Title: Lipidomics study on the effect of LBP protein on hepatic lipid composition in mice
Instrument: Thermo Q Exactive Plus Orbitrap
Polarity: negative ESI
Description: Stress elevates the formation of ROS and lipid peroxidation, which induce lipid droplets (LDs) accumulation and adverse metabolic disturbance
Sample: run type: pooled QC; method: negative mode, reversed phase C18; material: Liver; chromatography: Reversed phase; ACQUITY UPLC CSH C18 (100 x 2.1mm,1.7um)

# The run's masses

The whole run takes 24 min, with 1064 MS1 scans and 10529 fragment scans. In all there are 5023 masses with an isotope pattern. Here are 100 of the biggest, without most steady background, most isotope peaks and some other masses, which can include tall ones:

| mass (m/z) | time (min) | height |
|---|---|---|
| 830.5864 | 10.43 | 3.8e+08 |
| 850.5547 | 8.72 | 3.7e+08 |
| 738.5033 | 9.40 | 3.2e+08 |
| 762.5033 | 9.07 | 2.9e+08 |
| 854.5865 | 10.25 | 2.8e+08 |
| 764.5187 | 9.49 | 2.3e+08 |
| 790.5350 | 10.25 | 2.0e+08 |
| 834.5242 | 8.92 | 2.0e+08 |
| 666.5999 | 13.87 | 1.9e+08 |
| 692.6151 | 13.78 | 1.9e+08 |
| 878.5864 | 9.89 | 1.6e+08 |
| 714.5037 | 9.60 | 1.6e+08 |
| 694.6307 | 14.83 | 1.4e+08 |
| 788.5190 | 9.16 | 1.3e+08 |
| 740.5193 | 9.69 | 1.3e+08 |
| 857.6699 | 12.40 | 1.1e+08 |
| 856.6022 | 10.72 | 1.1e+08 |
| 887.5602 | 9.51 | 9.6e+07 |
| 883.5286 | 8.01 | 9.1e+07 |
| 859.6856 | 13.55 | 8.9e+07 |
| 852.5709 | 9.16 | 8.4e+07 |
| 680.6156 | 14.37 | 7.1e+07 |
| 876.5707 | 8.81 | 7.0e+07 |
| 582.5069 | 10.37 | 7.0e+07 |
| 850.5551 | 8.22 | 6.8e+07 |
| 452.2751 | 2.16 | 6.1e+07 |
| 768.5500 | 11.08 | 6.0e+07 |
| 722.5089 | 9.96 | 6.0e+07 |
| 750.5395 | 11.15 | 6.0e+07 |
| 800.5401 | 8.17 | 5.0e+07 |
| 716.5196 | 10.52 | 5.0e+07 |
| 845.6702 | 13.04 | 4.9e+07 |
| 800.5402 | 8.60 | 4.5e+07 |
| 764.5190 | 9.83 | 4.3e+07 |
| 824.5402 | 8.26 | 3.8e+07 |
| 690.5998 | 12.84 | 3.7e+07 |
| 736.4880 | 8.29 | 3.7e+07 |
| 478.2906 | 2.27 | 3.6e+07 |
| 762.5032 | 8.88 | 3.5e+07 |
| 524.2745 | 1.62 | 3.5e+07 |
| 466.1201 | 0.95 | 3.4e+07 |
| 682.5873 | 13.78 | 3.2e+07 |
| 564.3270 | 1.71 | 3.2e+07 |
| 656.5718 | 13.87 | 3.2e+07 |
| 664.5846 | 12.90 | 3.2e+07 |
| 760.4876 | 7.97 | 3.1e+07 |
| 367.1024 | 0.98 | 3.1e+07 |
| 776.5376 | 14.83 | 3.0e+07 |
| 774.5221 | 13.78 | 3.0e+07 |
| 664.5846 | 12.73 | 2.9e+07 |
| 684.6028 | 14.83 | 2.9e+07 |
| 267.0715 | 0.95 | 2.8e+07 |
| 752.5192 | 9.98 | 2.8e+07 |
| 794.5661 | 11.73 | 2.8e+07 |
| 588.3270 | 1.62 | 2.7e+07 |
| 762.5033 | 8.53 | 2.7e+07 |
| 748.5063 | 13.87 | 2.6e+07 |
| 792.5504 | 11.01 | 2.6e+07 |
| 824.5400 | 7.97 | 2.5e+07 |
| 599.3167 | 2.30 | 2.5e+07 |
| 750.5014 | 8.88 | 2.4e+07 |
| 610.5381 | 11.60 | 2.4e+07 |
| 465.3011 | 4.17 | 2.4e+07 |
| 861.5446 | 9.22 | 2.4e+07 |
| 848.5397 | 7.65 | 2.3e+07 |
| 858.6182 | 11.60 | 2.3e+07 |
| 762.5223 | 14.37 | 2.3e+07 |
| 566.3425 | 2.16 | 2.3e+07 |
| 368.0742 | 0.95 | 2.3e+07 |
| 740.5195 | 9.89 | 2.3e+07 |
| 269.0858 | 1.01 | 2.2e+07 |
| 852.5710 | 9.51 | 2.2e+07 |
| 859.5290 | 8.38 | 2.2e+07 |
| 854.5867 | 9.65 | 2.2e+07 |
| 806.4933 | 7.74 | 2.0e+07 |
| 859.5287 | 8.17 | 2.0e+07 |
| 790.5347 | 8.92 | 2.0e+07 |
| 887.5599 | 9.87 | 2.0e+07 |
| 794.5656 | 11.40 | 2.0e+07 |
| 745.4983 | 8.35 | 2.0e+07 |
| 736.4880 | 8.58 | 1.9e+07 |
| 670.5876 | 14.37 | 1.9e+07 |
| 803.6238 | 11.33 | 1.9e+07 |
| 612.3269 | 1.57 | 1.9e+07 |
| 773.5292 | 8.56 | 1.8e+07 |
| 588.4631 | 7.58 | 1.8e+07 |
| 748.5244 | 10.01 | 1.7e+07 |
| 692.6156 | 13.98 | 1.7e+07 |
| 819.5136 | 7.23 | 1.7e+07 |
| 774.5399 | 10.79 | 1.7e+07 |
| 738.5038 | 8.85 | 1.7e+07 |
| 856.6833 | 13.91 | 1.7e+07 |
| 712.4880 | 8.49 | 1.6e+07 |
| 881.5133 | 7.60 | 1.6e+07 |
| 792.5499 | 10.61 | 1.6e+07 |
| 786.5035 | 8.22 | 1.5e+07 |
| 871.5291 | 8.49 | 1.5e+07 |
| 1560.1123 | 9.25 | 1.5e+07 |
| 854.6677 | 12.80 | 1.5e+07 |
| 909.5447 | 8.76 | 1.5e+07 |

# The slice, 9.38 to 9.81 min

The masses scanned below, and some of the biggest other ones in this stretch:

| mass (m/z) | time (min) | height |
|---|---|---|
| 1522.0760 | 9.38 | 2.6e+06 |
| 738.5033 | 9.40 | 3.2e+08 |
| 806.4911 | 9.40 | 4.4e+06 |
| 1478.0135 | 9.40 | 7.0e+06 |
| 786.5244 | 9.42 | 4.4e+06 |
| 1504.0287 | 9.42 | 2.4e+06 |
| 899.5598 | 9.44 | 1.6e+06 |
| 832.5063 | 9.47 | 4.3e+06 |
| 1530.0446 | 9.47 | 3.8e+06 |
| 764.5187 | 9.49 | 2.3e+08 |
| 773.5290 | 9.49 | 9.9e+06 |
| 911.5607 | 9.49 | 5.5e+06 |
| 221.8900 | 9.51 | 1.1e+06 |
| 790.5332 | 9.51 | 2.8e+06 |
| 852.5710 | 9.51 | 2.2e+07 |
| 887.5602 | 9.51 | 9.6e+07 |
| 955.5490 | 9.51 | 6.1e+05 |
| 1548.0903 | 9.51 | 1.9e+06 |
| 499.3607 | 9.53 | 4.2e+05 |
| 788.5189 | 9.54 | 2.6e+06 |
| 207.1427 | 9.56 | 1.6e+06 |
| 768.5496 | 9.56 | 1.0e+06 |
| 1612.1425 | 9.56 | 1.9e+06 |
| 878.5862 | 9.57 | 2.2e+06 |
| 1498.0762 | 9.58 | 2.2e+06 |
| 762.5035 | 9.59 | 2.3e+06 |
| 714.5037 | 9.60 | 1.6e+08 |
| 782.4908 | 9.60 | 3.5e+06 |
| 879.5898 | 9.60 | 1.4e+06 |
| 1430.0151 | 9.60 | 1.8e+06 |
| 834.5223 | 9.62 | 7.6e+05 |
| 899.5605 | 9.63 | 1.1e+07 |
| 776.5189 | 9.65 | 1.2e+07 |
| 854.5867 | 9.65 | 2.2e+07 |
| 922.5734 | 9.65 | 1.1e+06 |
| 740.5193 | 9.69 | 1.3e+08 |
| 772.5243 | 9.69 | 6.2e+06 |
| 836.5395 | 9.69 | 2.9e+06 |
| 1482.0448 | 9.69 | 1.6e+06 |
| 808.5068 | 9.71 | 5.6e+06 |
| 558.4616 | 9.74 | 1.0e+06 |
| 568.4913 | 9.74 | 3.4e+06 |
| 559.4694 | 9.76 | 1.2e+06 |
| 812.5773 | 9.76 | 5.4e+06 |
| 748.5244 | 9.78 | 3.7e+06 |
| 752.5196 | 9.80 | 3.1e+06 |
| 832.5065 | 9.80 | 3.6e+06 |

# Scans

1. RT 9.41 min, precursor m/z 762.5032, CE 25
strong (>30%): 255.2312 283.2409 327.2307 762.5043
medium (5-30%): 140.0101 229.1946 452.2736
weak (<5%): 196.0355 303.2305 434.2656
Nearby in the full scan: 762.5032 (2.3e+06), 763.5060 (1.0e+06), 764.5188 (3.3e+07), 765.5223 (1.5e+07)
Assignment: The fragments point to phosphatidylethanolamine: PE 16:0_22:6, C43H74NO8P, [M-H]-. Double-bond positions are not determined.
Peak formulas, by exact mass: 140.0101 C2H7NO4P-; 196.0355 C5H11NO5P-; 229.1946 C17H25-; 255.2312 C16H31O2-; 283.2409 C21H31-; 327.2307 C22H31O2-; 452.2736 C21H43NO7P-; 762.5043 C43H73NO8P- precursor

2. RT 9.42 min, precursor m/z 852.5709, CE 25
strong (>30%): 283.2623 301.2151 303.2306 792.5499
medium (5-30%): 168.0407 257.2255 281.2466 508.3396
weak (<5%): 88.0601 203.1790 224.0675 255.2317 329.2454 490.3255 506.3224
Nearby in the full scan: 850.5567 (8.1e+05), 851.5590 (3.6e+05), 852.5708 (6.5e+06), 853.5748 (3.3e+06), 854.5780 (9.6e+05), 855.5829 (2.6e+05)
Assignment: The fragments point to phosphatidylcholine: PC 18:0_20:5, C46H82NO8P, [M+HCOO]-.
Peak formulas, by exact mass: 257.2255 C19H29-; 281.2466 C18H33O2-; 283.2623 C18H35O2-; 301.2151 C20H29O2-; 303.2306 C20H31O2-; 792.5499 C45H79NO8P- (C2H4O2 lost)

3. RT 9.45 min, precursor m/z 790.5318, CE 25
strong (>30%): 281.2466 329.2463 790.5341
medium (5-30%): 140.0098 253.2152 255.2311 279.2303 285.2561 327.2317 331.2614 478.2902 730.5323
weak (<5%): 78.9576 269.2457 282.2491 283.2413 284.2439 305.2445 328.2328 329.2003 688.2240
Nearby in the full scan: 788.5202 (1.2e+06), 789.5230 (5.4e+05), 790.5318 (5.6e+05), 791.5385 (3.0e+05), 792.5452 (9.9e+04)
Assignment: PE 18:1_22:5, C45H78NO8P, [M-H]-; phosphatidylethanolamine by its class-specific fragments.
Peak formulas, by exact mass: 140.0098 C2H7NO4P-; 253.2152 C16H29O2-; 255.2311 C16H31O2-; 279.2303 C18H31O2-; 281.2466 C18H33O2-; 285.2561 C21H33-; 329.2463 C22H33O2-; 331.2614 C22H35O2-; 478.2902 C23H45NO7P-; 790.5341 C45H77NO8P- precursor

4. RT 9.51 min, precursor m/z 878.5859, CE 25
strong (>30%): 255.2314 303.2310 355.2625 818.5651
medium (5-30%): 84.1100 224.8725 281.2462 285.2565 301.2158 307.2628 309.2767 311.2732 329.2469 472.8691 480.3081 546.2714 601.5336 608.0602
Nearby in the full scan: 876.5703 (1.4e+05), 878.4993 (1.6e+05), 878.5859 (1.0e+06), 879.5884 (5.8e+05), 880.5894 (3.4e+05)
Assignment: Level 3: PC 40:6 | C48H84NO8P | [M+HCOO]-. Only the total of carbons and double bonds is known.
Peak formulas, by exact mass: 255.2314 C16H31O2-; 281.2462 C18H33O2-; 285.2565 C21H33-; 301.2158 C20H29O2-; 303.2310 C20H31O2-; 307.2628 C20H35O2-; 309.2767 C20H37O2-; 329.2469 C22H33O2-; 355.2625 C24H35O2-; 480.3081 C30H42NO4-; 818.5651 C47H81NO8P- (C2H4O2 lost)

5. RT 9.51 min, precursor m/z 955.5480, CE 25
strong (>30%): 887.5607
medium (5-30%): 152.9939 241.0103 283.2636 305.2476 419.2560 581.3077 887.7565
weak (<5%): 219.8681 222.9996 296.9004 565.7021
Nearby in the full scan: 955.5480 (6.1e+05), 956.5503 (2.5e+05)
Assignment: Probably PI 38:3, C47H85O13P, as [M-H+HCOONa]-. Another ion of the same compound would help confirm this. (p = 0.70).
Peak formulas, by exact mass: 419.2560 C28H35O3-; 887.5607 C47H84O13P- (CHNaO2 lost)

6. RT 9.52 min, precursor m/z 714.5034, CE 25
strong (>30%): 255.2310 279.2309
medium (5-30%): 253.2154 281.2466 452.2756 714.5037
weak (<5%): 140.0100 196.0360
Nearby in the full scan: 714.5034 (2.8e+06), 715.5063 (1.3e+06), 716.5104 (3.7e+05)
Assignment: phosphatidylethanolamine; PE 16:0_18:2; C39H74NO8P; [M-H]-.
Peak formulas, by exact mass: 253.2154 C16H29O2-; 255.2310 C16H31O2-; 279.2309 C18H31O2-; 281.2466 C18H33O2-; 452.2756 C21H43NO7P-; 714.5037 C39H73NO8P- precursor

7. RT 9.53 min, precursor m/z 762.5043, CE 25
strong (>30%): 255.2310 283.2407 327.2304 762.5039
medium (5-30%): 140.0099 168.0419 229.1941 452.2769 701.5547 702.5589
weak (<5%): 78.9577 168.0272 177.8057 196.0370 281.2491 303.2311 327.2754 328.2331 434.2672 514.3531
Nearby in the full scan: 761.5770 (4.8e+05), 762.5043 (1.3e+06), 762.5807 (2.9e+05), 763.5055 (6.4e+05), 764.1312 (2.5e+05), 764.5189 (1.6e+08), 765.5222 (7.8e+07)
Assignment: The fragments point to phosphatidylethanolamine: PE 16:0_22:6, C43H74NO8P, [M-H]-. Double-bond positions are not determined.
Peak formulas, by exact mass: 140.0099 C2H7NO4P-; 168.0419 C4H11NO4P-; 196.0370 C5H11NO5P-; 229.1941 C17H25-; 255.2310 C16H31O2-; 283.2407 C21H31-; 327.2304 C22H31O2-; 452.2769 C28H38NO4-; 762.5039 C43H73NO8P- precursor

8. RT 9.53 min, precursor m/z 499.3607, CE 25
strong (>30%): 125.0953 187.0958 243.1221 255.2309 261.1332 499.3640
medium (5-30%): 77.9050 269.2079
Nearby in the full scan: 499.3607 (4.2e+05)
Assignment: Composition C28H51O7-; not identified further. (p = 1.00). Class: Glycerolipids.
Peak formulas, by exact mass: 125.0953 C8H13O-; 187.0958 C9H15O4-; 243.1221 C12H19O5-; 255.2309 C16H31O2-; 261.1332 C12H21O6-; 499.3640 C28H51O7- precursor

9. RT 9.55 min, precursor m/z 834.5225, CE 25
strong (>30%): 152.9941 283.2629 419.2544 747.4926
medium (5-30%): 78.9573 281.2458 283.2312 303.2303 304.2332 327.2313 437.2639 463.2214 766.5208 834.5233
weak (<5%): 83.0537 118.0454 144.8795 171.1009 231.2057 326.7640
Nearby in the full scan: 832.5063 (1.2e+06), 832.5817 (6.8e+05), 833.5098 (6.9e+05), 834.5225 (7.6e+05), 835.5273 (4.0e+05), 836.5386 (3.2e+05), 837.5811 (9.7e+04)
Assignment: Lipid: PS 18:0_22:6 (C46H78NO10P, [M-H]-).
Peak formulas, by exact mass: 152.9941 C3H6O5P-; 171.1009 C9H15O3-; 281.2458 C18H33O2-; 283.2629 C18H35O2-; 303.2303 C20H31O2-; 327.2313 C22H31O2-; 419.2544 C21H40O6P-; 437.2639 C21H42O7P-; 463.2214 C25H36O6P-; 747.4926 C43H72O8P- (C3H5NO2 lost); 834.5233 C46H77NO10P- precursor

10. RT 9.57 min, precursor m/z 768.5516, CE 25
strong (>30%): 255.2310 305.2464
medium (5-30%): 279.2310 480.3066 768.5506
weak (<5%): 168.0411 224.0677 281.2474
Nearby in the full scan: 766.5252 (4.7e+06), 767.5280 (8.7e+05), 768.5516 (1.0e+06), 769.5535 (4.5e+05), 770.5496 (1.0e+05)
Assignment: Composition C43H79NO8P-; not identified further. (p = 0.99).
Peak formulas, by exact mass: 255.2310 C16H31O2-; 279.2310 C18H31O2-; 305.2464 C20H33O2-; 480.3066 C23H47NO7P-; 768.5506 C43H79NO8P- precursor

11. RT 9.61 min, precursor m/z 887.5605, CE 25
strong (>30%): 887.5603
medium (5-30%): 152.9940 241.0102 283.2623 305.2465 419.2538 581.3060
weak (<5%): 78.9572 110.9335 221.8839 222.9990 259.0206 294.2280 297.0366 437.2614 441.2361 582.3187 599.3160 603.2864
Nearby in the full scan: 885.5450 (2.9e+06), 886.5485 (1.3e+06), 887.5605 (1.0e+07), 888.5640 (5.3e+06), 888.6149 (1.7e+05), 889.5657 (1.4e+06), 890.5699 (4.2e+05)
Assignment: Elutes with scan 5, and the two masses fit one molecule, C47H85O13P, as [M-H+HCOONa]- there and [M-H]- here. Level 3: PI 18:0_20:3 | C47H85O13P | [M-H]-.
Peak formulas, by exact mass: 152.9940 C3H6O5P-; 222.9990 C6H8O7P-; 241.0102 C6H10O8P-; 259.0206 C6H12O9P-; 283.2623 C18H35O2-; 297.0366 C9H14O9P-; 305.2465 C20H33O2-; 419.2538 C21H40O6P-; 581.3060 C27H50O11P-; 599.3160 C27H52O12P-; 887.5603 C47H84O13P- precursor

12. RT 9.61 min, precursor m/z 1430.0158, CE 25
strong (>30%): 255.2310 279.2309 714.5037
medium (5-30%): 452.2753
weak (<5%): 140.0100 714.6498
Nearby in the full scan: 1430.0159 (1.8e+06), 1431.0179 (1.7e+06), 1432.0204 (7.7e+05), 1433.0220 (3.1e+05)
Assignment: Comes out with scan 6, and the two masses fit one molecule, C39H74NO8P, as [M-H]- there and [2M-H]- here. That would make the ion C78H147N2O16P2-.
Peak formulas, by exact mass: 255.2310 C16H31O2-; 279.2309 C18H31O2-; 452.2753 C21H43NO7P-

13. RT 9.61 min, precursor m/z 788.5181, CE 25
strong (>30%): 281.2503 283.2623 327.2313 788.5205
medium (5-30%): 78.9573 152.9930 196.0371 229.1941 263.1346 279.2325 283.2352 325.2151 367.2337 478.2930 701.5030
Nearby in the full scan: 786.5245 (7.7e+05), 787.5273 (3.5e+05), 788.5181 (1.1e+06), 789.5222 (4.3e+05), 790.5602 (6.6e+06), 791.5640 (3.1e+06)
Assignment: Ion C45H75NO8P-, likely [M-H]- of C45H76NO8P; structure open. (p = 0.95). Class: Glycerophospholipids.
Peak formulas, by exact mass: 196.0371 C5H11NO5P-; 229.1941 C17H25-; 283.2623 C18H35O2-; 325.2151 C22H29O2-; 327.2313 C22H31O2-; 478.2930 C30H40NO4-; 788.5205 C45H75NO8P- precursor

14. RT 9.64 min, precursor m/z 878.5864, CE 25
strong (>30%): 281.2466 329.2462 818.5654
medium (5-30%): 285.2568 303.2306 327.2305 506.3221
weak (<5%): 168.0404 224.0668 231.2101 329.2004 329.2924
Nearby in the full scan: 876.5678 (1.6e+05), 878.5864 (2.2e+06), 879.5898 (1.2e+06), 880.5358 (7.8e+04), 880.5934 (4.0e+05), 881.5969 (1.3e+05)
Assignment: [M+HCOO]- of PC 18:1_22:5, C48H84NO8P (rule-based lipid annotation).
Peak formulas, by exact mass: 281.2466 C18H33O2-; 285.2568 C21H33-; 303.2306 C20H31O2-; 327.2305 C22H31O2-; 329.2462 C22H33O2-; 506.3221 C25H49NO7P-; 818.5654 C47H81NO8P- (C2H4O2 lost)

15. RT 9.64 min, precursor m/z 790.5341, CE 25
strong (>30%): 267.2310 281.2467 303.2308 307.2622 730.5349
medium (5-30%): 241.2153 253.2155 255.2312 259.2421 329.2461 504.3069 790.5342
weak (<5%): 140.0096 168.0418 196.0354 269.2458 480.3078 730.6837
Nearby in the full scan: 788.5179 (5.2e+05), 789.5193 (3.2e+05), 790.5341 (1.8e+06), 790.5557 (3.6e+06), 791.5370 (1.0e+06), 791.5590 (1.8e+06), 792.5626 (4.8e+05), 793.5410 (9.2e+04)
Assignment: Ion C45H77NO8P-, likely [M-H]- of C45H78NO8P; structure open. (p = 0.98). Class: Glycerophospholipids.
Peak formulas, by exact mass: 241.2153 C15H29O2-; 253.2155 C16H29O2-; 255.2312 C16H31O2-; 259.2421 C19H31-; 267.2310 C17H31O2-; 281.2467 C18H33O2-; 303.2308 C20H31O2-; 307.2622 C20H35O2-; 329.2461 C22H33O2-; 480.3078 C30H42NO4-; 504.3069 C25H47NO7P-; 790.5342 C45H77NO8P- precursor

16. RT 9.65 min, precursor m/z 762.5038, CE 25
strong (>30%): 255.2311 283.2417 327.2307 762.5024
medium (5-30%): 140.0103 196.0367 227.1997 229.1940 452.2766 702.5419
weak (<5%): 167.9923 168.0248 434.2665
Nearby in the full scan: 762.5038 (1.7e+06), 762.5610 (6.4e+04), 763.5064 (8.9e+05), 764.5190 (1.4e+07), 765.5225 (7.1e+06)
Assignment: Lipid: PE 16:0_22:6 (C43H74NO8P, [M-H]-).
Peak formulas, by exact mass: 140.0103 C2H7NO4P-; 196.0367 C5H11NO5P-; 227.1997 C14H27O2-; 229.1940 C17H25-; 255.2311 C16H31O2-; 283.2417 C21H31-; 327.2307 C22H31O2-; 452.2766 C28H38NO4-; 762.5024 C43H73NO8P- precursor

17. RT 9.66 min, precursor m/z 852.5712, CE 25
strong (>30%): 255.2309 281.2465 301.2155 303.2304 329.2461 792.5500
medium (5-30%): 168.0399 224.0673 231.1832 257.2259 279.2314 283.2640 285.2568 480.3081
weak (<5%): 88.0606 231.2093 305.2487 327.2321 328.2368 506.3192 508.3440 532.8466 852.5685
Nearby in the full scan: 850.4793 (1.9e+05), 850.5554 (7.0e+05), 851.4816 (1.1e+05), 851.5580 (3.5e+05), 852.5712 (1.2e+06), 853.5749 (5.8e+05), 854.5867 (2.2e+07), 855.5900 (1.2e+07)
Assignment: [M+HCOO]- of PC 38:5, C46H82NO8P (rule-based lipid annotation).
Peak formulas, by exact mass: 224.0673 C7H15NO5P-; 255.2309 C16H31O2-; 257.2259 C19H29-; 279.2314 C18H31O2-; 281.2465 C18H33O2-; 285.2568 C21H33-; 301.2155 C20H29O2-; 303.2304 C20H31O2-; 329.2461 C22H33O2-; 792.5500 C45H79NO8P- (C2H4O2 lost); 852.5685 C47H83NO10P- precursor

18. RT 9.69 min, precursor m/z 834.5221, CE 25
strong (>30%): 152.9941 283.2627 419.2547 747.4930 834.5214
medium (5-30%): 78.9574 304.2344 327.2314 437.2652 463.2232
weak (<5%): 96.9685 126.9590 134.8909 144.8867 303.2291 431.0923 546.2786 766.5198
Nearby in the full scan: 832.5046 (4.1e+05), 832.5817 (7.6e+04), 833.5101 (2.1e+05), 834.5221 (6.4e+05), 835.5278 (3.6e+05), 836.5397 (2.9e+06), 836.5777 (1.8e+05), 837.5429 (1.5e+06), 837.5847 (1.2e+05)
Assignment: phosphatidylserine; PS 18:0_22:6; C46H78NO10P; [M-H]-.
Peak formulas, by exact mass: 152.9941 C3H6O5P-; 283.2627 C18H35O2-; 327.2314 C22H31O2-; 463.2232 C25H36O6P-; 546.2786 C26H45NO9P-; 747.4930 C43H72O8P- (C3H5NO2 lost); 834.5214 C46H77NO10P- precursor

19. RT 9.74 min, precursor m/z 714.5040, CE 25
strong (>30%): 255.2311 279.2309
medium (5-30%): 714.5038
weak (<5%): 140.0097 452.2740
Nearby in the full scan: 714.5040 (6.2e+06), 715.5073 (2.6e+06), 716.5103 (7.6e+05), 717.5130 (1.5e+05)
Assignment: PE 16:0_18:2, C39H74NO8P, [M-H]-; phosphatidylethanolamine by its class-specific fragments.
Peak formulas, by exact mass: 255.2311 C16H31O2-; 279.2309 C18H31O2-; 452.2740 C21H43NO7P-; 714.5038 C39H73NO8P- precursor

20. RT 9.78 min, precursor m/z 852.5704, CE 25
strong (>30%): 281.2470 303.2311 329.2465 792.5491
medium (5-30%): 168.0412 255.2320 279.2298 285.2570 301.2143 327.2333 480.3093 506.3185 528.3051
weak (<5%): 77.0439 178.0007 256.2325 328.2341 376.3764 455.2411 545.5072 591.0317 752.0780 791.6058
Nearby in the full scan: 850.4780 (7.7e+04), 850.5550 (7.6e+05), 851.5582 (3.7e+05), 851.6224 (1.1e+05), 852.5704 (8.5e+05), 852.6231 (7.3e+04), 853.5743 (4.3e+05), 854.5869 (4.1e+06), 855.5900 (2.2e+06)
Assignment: phosphatidylcholine; PC 38:5; C46H82NO8P; [M+HCOO]-.
Peak formulas, by exact mass: 168.0412 C4H11NO4P-; 281.2470 C18H33O2-; 285.2570 C21H33-; 301.2143 C20H29O2-; 303.2311 C20H31O2-; 329.2465 C22H33O2-; 528.3051 C27H47NO7P-; 792.5491 C45H79NO8P- (C2H4O2 lost)

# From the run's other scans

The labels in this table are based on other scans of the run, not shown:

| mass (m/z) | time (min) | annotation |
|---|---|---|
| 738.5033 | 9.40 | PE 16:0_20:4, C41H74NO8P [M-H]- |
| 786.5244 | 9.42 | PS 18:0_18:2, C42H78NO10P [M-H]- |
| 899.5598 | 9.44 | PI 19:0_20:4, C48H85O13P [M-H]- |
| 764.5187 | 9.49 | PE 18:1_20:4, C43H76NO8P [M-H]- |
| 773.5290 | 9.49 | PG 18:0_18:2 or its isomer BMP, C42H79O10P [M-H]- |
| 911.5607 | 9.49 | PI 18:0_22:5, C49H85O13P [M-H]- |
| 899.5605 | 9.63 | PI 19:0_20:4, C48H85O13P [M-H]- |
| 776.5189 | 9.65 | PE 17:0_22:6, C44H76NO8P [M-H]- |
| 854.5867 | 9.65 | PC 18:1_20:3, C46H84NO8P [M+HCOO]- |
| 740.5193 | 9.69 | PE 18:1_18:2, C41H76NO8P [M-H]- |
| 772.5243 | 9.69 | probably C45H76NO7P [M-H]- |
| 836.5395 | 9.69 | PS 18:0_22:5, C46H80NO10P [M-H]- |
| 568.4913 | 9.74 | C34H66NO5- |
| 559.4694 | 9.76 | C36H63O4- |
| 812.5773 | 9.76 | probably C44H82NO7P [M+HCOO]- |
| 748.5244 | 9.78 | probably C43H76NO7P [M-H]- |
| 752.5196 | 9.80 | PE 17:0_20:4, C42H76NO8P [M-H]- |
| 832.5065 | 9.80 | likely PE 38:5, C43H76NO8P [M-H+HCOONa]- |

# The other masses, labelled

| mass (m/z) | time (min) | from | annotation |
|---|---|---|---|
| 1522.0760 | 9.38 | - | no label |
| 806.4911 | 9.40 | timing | probably [M-H+HCOONa]- of the molecule that gives 738.5033 (PE 16:0_20:4) |
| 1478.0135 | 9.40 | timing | probably [2M-H]- of the molecule that gives 738.5033 (PE 16:0_20:4) |
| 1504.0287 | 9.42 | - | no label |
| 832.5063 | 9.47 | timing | probably [M-H+HCOONa]- of the molecule that gives 764.5187 (PE 18:1_20:4) |
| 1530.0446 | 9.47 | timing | probably [2M-H]- of the molecule that gives 764.5187 (PE 18:1_20:4) |
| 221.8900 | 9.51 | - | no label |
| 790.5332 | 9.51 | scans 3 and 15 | PE 18:1_22:5, C45H78NO8P [M-H]- |
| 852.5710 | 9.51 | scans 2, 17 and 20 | PC 18:0_20:5, C46H82NO8P [M+HCOO]- |
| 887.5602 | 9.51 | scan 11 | PI 18:0_20:3, C47H85O13P [M-H]- |
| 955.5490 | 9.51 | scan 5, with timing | probably [M-H+HCOONa]- of the molecule that gives 887.5602 (PI 18:0_20:3) |
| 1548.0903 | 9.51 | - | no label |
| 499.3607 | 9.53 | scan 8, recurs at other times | C28H51O7- (perhaps background, or a peak's tail) |
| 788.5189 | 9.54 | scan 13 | probably C45H76NO8P [M-H]- |
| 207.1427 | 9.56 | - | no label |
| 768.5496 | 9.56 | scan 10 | C43H79NO8P- |
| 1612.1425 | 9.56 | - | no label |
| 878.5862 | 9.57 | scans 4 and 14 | PC 40:6, C48H84NO8P [M+HCOO]- |
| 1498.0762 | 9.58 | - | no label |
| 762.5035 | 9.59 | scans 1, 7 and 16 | PE 16:0_22:6, C43H74NO8P [M-H]- |
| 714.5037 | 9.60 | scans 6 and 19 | PE 16:0_18:2, C39H74NO8P [M-H]- |
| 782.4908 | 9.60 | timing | probably [M-H+HCOONa]- of the molecule that gives 714.5037 (PE 16:0_18:2) |
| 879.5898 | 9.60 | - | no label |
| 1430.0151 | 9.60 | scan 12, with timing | probably [2M-H]- of the molecule that gives 714.5037 (PE 16:0_18:2) |
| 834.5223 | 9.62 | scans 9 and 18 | PS 18:0_22:6, C46H78NO10P [M-H]- |
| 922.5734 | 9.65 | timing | probably [M+HCOO+HCOONa]- of the molecule that gives 854.5867 (PC 18:1_20:3) |
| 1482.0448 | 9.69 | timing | probably [2M-H]- of the molecule that gives 740.5193 (PE 18:1_18:2) |
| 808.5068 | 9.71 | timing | probably [M-H+HCOONa]- of the molecule that gives 740.5193 (PE 18:1_18:2) |
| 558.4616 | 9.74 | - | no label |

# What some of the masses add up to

- At 9.40 min, 3 masses probably come from one molecule, PE 16:0_20:4 (C41H74NO8P): 738.5033 [M-H]-, 806.4911 [M-H+HCOONa]- and 1478.0135 [2M-H]-.
- At 9.49 min, 3 masses probably come from one molecule, PE 18:1_20:4 (C43H76NO8P): 764.5187 [M-H]-, 832.5063 [M-H+HCOONa]- and 1530.0446 [2M-H]-.
- At 9.51 min, 2 masses probably come from one molecule, PI 18:0_20:3 (C47H85O13P): 887.5602 [M-H]- and 955.5490 [M-H+HCOONa]-.
- At 9.60 min, 3 masses probably come from one molecule, PE 16:0_18:2 (C39H74NO8P): 714.5037 [M-H]-, 782.4908 [M-H+HCOONa]- and 1430.0151 [2M-H]-.
- At 9.65 min, 2 masses probably come from one molecule, PC 18:1_20:3 (C46H84NO8P): 854.5867 [M+HCOO]- and 922.5734 [M+HCOO+HCOONa]-.
- At 9.69 min, 3 masses probably come from one molecule, PE 18:1_18:2 (C41H76NO8P): 740.5193 [M-H]-, 808.5068 [M-H+HCOONa]- and 1482.0448 [2M-H]-.